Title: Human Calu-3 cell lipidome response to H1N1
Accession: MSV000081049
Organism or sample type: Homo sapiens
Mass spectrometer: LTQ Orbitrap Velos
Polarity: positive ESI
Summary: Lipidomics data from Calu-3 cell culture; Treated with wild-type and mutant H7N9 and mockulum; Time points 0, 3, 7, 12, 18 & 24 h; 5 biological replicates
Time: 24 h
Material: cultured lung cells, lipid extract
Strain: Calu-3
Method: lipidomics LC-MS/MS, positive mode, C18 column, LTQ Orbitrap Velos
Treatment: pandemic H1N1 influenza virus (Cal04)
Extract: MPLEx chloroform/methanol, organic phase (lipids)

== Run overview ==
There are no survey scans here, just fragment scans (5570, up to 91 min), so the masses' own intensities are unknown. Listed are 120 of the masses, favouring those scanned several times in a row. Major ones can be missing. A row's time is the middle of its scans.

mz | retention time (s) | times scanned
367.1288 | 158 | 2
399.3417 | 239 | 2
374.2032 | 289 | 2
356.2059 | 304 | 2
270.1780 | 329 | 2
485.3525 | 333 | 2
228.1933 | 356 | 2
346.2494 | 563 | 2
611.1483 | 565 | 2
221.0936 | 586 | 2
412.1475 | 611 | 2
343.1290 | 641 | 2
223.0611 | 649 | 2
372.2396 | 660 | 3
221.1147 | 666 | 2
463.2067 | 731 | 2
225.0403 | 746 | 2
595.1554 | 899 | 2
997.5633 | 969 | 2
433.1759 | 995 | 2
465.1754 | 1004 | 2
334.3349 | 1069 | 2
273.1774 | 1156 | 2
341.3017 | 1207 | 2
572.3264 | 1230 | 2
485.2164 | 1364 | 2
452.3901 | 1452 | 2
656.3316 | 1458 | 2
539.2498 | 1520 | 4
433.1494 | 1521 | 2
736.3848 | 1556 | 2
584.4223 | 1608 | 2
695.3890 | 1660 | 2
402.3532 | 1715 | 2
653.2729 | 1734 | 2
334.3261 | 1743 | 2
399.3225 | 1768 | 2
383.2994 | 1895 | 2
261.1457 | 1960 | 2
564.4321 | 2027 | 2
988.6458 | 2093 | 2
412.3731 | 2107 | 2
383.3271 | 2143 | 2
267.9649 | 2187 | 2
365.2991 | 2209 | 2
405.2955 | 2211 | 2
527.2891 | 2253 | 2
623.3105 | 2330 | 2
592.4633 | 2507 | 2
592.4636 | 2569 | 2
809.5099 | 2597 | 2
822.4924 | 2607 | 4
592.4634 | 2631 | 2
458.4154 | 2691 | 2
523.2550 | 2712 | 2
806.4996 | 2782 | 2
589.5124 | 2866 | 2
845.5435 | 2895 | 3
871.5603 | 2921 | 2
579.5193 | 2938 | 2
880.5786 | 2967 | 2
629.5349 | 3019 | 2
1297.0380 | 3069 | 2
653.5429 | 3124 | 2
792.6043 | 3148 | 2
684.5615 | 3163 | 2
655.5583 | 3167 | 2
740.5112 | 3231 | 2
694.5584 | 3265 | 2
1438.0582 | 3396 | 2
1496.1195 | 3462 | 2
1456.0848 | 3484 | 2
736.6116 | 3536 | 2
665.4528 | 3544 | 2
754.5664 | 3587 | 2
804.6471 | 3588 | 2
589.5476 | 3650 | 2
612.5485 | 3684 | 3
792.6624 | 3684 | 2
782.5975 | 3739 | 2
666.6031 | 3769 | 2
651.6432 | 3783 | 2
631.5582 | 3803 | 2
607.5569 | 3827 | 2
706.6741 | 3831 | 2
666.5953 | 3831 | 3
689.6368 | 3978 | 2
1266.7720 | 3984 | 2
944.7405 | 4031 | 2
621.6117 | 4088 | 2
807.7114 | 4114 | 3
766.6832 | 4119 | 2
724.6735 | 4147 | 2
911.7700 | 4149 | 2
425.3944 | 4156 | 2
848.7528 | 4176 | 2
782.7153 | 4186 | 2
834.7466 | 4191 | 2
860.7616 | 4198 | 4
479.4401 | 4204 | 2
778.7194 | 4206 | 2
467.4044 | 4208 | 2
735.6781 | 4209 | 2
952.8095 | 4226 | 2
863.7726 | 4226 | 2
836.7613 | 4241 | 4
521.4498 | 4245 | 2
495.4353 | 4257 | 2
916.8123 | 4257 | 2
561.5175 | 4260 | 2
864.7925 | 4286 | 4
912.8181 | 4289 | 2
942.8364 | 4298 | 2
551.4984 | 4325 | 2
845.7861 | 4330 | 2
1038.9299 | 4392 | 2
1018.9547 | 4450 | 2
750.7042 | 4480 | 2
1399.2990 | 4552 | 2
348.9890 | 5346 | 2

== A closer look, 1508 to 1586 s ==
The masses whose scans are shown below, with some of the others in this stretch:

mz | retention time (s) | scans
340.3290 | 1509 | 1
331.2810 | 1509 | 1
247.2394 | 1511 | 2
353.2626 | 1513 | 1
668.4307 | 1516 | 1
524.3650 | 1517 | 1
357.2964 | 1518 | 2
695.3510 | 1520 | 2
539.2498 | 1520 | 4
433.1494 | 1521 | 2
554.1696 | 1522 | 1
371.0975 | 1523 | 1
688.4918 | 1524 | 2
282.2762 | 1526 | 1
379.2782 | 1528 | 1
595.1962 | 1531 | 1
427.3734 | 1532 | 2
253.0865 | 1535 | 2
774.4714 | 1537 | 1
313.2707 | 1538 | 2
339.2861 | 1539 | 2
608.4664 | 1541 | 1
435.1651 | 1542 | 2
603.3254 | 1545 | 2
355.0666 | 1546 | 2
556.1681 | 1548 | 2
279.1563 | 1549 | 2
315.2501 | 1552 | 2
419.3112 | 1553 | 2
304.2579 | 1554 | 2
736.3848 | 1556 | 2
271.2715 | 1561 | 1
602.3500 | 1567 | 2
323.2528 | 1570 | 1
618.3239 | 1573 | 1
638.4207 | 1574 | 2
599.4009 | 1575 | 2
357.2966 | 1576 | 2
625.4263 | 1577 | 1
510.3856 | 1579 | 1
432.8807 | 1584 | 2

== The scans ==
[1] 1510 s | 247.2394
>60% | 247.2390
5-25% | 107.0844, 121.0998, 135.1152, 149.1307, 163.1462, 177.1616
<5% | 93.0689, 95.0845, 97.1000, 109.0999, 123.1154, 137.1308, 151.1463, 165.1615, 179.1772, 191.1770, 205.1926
The ion is C18H31+.
Annotated peaks: 93.0689 = C7H9+ | 95.0845 = C7H11+ | 97.1000 = C7H13+ | 107.0844 = C8H11+ | 109.0999 = C8H13+ | 121.0998 = C9H13+ | 123.1154 = C9H15+ | 135.1152 = C10H15+ | 137.1308 = C10H17+ | 149.1307 = C11H17+ (C7H14 lost) | 151.1463 = C11H19+ (C7H12 lost) | 163.1462 = C12H19+ (C6H12 lost) | 165.1615 = C12H21+ (C6H10 lost) | 177.1616 = C13H21+ (C5H10 lost) | 179.1772 = C13H23+ (C5H8 lost) | 191.1770 = C14H23+ (C4H8 lost) | 205.1926 = C15H25+ (C3H6 lost) | 247.2390 = C18H31+ (precursor)

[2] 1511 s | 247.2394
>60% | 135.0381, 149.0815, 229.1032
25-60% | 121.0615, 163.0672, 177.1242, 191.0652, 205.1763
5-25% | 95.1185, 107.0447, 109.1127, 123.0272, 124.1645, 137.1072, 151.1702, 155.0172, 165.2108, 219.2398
The ion is C18H31+. This scan alone may not settle the call. Much of the strong signal is not assigned to this ion.

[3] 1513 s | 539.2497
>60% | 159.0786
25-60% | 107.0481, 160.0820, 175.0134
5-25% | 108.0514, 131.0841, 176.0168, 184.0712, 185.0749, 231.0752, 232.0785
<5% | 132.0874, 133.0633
Small ions: 131.0841 C10H11+, 107.0481 C7H7O+.

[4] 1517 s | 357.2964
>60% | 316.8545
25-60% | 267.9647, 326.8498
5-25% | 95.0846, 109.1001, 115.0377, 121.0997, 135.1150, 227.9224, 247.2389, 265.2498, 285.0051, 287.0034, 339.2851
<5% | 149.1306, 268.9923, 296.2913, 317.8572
Best ion formula, uncertain: C21H41O4+. Much of the strong signal is not assigned to this ion.

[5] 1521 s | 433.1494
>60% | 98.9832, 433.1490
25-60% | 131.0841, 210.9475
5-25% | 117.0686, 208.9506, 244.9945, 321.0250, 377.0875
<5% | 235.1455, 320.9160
Small ions: 131.0841 C10H11+, 117.0686 C9H9+.

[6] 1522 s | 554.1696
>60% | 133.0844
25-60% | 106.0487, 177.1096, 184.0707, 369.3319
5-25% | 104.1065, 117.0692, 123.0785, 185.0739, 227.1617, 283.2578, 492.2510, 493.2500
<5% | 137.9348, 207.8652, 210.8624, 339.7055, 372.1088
Small ions: 133.0844 C6H13O3+, 106.0487 C3H8NO3+.

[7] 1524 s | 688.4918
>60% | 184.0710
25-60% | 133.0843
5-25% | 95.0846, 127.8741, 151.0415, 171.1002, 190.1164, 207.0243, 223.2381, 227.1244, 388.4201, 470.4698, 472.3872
Small ions: 133.0843 C6H13O3+, 95.0846 C7H11+.

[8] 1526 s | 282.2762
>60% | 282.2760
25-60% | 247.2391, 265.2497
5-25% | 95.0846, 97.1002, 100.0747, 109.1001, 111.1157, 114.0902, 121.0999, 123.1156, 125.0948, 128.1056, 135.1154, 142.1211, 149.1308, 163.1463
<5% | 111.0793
A weak lead: FA 18:1 amide, C18H35NO, [M+H]+.
Annotated peaks: 95.0846 = C7H11+ | 97.1002 = C7H13+ | 100.0747 = C5H10NO+ | 109.1001 = C8H13+ | 111.0793 = C7H11O+ | 111.1157 = C8H15+ | 114.0902 = C6H12NO+ | 121.0999 = C9H13+ | 123.1156 = C9H15+ | 125.0948 = C8H13O+ | 128.1056 = C7H14NO+ | 135.1154 = C10H15+ | 142.1211 = C8H16NO+ | 149.1308 = C11H17+ | 247.2391 = C18H31+ (H2O + NH3 lost) | 265.2497 = C18H33O+ (NH3 lost) | 282.2760 = C18H36NO+ (precursor)

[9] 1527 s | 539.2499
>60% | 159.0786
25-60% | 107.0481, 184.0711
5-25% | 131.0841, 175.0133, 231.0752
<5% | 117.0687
Candidate ion formulas, none certain: C23H44N2O8PS+, score 0.71. Under C23H44N2O8PS+: assigned ions: 231.0752 C10H16O4P+, 184.0711 C5H15NO4P+, 175.0133 C6H8O4P+, 159.0786 C11H11O+, 131.0841 C10H11+, 117.0687 C9H9+, 107.0481 C7H7O+.

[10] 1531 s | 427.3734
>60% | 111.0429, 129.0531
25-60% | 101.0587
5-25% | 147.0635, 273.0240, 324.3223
Ion C26H51O4+, likely [M+H]+ of C26H50O4; structure open. Likely class: Fatty Acyls.
Structure candidates for C26H50O4 [M+H]+, most likely first: 21% bis(8-methylnonyl) hexanedioate, CC(C)CCCCCCCOC(=O)CCCCC(=O)OCCCCCCCC(C)C | 8% didecyl hexanedioate, CCCCCCCCCCOC(=O)CCCCC(=O)OCCCCCCCCCC | 3% bis(5-methyl-2-propan-2-ylhexyl) hexanedioate, CC(C)CCC(COC(=O)CCCCC(=O)OCC(CCC(C)C)C(C)C)C(C)C | 68% not listed
Annotated peaks: 101.0587 = C5H9O2+ | 111.0429 = C6H7O2+ | 129.0531 = C6H9O3+ | 147.0635 = C6H11O4+

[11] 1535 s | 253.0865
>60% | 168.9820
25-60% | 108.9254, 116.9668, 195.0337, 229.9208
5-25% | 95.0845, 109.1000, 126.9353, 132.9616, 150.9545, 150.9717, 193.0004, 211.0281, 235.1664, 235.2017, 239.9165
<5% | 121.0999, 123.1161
Small ions: 109.1000 C8H13+, 95.0845 C7H11+.

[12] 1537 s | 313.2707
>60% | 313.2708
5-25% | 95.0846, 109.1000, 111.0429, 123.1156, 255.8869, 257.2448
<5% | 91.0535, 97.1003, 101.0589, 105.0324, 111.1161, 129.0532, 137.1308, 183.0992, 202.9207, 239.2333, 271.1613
Ion C19H37O3+, likely [M+H]+ of C19H36O3; structure open.
Annotated peaks: 91.0535 = C7H7+ | 95.0846 = C7H11+ | 97.1003 = C7H13+ | 101.0589 = C5H9O2+ | 109.1000 = C8H13+ | 111.0429 = C6H7O2+ | 111.1161 = C8H15+ | 123.1156 = C9H15+ | 129.0532 = C6H9O3+ | 137.1308 = C10H17+ | 257.2448 = C16H33O2+ (C3H4O lost) | 313.2708 = C19H37O3+ (precursor)

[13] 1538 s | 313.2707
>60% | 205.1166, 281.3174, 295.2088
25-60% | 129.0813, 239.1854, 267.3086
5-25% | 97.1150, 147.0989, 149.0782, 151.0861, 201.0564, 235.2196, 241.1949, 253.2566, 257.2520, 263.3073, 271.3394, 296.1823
Best ion formula, uncertain: C19H37O3+. This scan alone may not settle the call. Much of the strong signal is not assigned to this ion.

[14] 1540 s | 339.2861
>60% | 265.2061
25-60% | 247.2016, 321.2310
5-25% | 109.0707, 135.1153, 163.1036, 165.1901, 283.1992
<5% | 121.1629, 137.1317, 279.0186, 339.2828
The ion is C21H39O3+. This scan alone may not settle the call. Much of the strong signal is not assigned to this ion.

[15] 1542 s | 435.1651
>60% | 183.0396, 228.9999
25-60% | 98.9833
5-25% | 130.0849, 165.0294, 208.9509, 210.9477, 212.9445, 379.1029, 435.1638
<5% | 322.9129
Ion C19H33O7P2+, likely [M+H]+ of C19H32O7P2; structure open.
Structure candidates for C19H32O7P2 [M+H]+, most likely first: 18% CC(C)(C)c1ccc(OP2OCC(CO)(COP(O)O)CO2)c(C(C)(C)C)c1 (in silico) | 82% not listed
Annotated peaks: 98.9833 = H4O4P+ | 165.0294 = C5H10O4P+ | 228.9999 = C5H11O6P2+ | 379.1029 = C15H25O7P2+ (C4H8 lost) | 435.1638 = C19H33O7P2+ (precursor)

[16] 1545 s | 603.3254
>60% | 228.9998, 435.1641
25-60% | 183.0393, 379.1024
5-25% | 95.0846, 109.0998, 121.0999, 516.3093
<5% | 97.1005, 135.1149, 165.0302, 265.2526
Small ions: 121.0999 C9H13+, 109.0998 C8H13+, 95.0846 C7H11+.

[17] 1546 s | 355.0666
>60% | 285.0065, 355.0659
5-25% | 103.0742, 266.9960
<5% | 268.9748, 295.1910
Likely siloxane background ion.

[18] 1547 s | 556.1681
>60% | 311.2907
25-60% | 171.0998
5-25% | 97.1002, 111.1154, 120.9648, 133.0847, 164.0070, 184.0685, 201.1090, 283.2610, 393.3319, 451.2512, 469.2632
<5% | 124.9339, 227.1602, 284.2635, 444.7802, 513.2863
Small ions: 171.0998 C9H15O3+, 133.0847 C6H13O3+, 111.1154 C8H15+, 97.1002 C7H13+.

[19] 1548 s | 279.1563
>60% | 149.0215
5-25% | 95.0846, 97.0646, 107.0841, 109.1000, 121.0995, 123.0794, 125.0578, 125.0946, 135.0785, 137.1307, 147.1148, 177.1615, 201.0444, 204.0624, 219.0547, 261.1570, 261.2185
Ion C16H23O4+, likely [M+H]+ of C16H22O4; structure open. Likely class: Benzene and substituted derivatives.
Structure candidates for C16H22O4 [M+H]+, most likely first: 20% Dibutyl phthalate, CCCCOC(=O)c1ccccc1C(=O)OCCCC | 80% not listed
Annotated peaks: 95.0846 = C7H11+ | 97.0646 = C6H9O+ | 107.0841 = C8H11+ | 109.1000 = C8H13+ | 121.0995 = C9H13+ | 123.0794 = C8H11O+ | 125.0578 = C7H9O2+ | 125.0946 = C8H13O+ | 135.0785 = C9H11O+ | 137.1307 = C10H17+ | 147.1148 = C11H15+ | 149.0215 = C8H5O3+ | 177.1615 = C13H21+

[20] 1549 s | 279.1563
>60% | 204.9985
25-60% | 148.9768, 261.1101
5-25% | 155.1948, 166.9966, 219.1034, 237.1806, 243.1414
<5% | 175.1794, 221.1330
The ion is C16H23O4+. This scan alone may not settle the call. Much of the strong signal is not assigned to this ion.

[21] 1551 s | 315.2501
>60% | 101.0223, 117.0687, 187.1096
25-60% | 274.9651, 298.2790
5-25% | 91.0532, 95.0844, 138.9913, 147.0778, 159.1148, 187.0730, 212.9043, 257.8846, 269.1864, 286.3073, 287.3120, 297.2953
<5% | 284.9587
Small ions: 101.0223 C4H5O3+, 95.0844 C7H11+, 91.0532 C7H7+.

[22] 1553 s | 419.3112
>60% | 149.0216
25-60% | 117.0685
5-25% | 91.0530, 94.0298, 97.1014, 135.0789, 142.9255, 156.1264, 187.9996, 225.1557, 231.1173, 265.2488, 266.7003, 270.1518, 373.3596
Best ion formula, uncertain: C26H43O4+. Likely class: Benzene and substituted derivatives.
Annotated peaks: 91.0530 = C7H7+ | 117.0685 = C9H9+ | 135.0789 = C9H11O+ | 149.0216 = C8H5O3+ | 265.2488 = C18H33O+

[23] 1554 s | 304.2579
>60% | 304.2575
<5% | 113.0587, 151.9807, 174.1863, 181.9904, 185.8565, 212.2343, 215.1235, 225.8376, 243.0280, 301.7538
Best ion formula, uncertain: C18H35NNaO+. Another ion of the same compound would help confirm this.

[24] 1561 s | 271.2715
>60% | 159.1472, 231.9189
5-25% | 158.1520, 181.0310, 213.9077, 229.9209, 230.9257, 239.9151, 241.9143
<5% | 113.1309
Small ions: 159.1472 C8H19N2O+, 158.1520 C9H20NO+.

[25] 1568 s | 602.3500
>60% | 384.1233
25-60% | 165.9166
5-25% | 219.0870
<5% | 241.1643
The ion is C34H49N3NaO5+. This scan alone may not settle the call. Much of the strong signal is not assigned to this ion.

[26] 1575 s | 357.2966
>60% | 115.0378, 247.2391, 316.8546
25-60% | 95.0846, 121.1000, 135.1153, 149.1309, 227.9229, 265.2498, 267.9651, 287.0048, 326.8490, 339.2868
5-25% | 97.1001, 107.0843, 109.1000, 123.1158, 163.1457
The ion is C21H41O4+. Likely class: Glycerolipids.
Annotated peaks: 95.0846 = C7H11+ | 97.1001 = C7H13+ | 107.0843 = C8H11+ | 109.1000 = C8H13+ | 115.0378 = C5H7O3+ | 121.1000 = C9H13+ | 123.1158 = C9H15+ | 135.1153 = C10H15+ | 149.1309 = C11H17+ | 163.1457 = C12H19+ | 247.2391 = C18H31+ | 265.2498 = C18H33O+ (C3H8O3 lost)

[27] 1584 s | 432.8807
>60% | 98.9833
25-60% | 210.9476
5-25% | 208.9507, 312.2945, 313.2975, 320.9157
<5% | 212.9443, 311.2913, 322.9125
Likely inorganic or metal-containing ion.

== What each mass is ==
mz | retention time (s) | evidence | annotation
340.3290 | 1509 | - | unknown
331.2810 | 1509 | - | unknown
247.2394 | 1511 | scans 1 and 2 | C18H31+
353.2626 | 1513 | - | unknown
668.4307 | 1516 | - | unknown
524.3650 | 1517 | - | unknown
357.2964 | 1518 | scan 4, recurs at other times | tentatively C21H41O4+ (the spectrum may be mixed) (perhaps background, or a peak's tail)
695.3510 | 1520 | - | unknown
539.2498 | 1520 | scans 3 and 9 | unknown
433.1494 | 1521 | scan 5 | unknown
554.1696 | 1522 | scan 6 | unknown
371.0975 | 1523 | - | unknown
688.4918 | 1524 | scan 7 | unknown
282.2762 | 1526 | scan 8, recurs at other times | tentatively FA 18:1 amide, C18H35NO [M+H]+, usually a lab contaminant (perhaps background, or a peak's tail)
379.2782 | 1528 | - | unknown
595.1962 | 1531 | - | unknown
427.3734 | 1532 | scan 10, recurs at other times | probably C26H50O4 [M+H]+ (perhaps background, or a peak's tail)
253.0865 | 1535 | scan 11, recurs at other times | unknown (perhaps background, or a peak's tail)
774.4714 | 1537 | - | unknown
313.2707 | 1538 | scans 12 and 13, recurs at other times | probably C19H36O3 [M+H]+ (perhaps background, or a peak's tail)
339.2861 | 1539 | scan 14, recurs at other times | probably C21H39O3+ (the spectrum may be mixed) (perhaps background, or a peak's tail)
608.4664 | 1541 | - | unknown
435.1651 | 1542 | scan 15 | probably C19H32O7P2 [M+H]+
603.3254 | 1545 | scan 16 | unknown
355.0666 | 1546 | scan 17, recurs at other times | probably a siloxane background ion (perhaps background, or a peak's tail)
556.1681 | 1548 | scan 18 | unknown
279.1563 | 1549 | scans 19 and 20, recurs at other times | probably C16H22O4 [M+H]+ (perhaps background, or a peak's tail)
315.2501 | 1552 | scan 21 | unknown
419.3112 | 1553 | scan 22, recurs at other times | tentatively C26H43O4+ (perhaps background, or a peak's tail)
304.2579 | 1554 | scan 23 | tentatively C18H35NNaO+
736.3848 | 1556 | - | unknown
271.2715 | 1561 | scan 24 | unknown
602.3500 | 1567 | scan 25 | probably C34H49N3NaO5+ (the spectrum may be mixed)
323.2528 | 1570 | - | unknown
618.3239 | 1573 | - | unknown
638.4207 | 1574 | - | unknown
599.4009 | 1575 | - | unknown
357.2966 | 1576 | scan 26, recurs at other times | C21H41O4+ (perhaps background, or a peak's tail)
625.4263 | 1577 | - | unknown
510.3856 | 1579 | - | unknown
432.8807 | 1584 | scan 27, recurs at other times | probably an inorganic or metal-containing ion (perhaps background, or a peak's tail)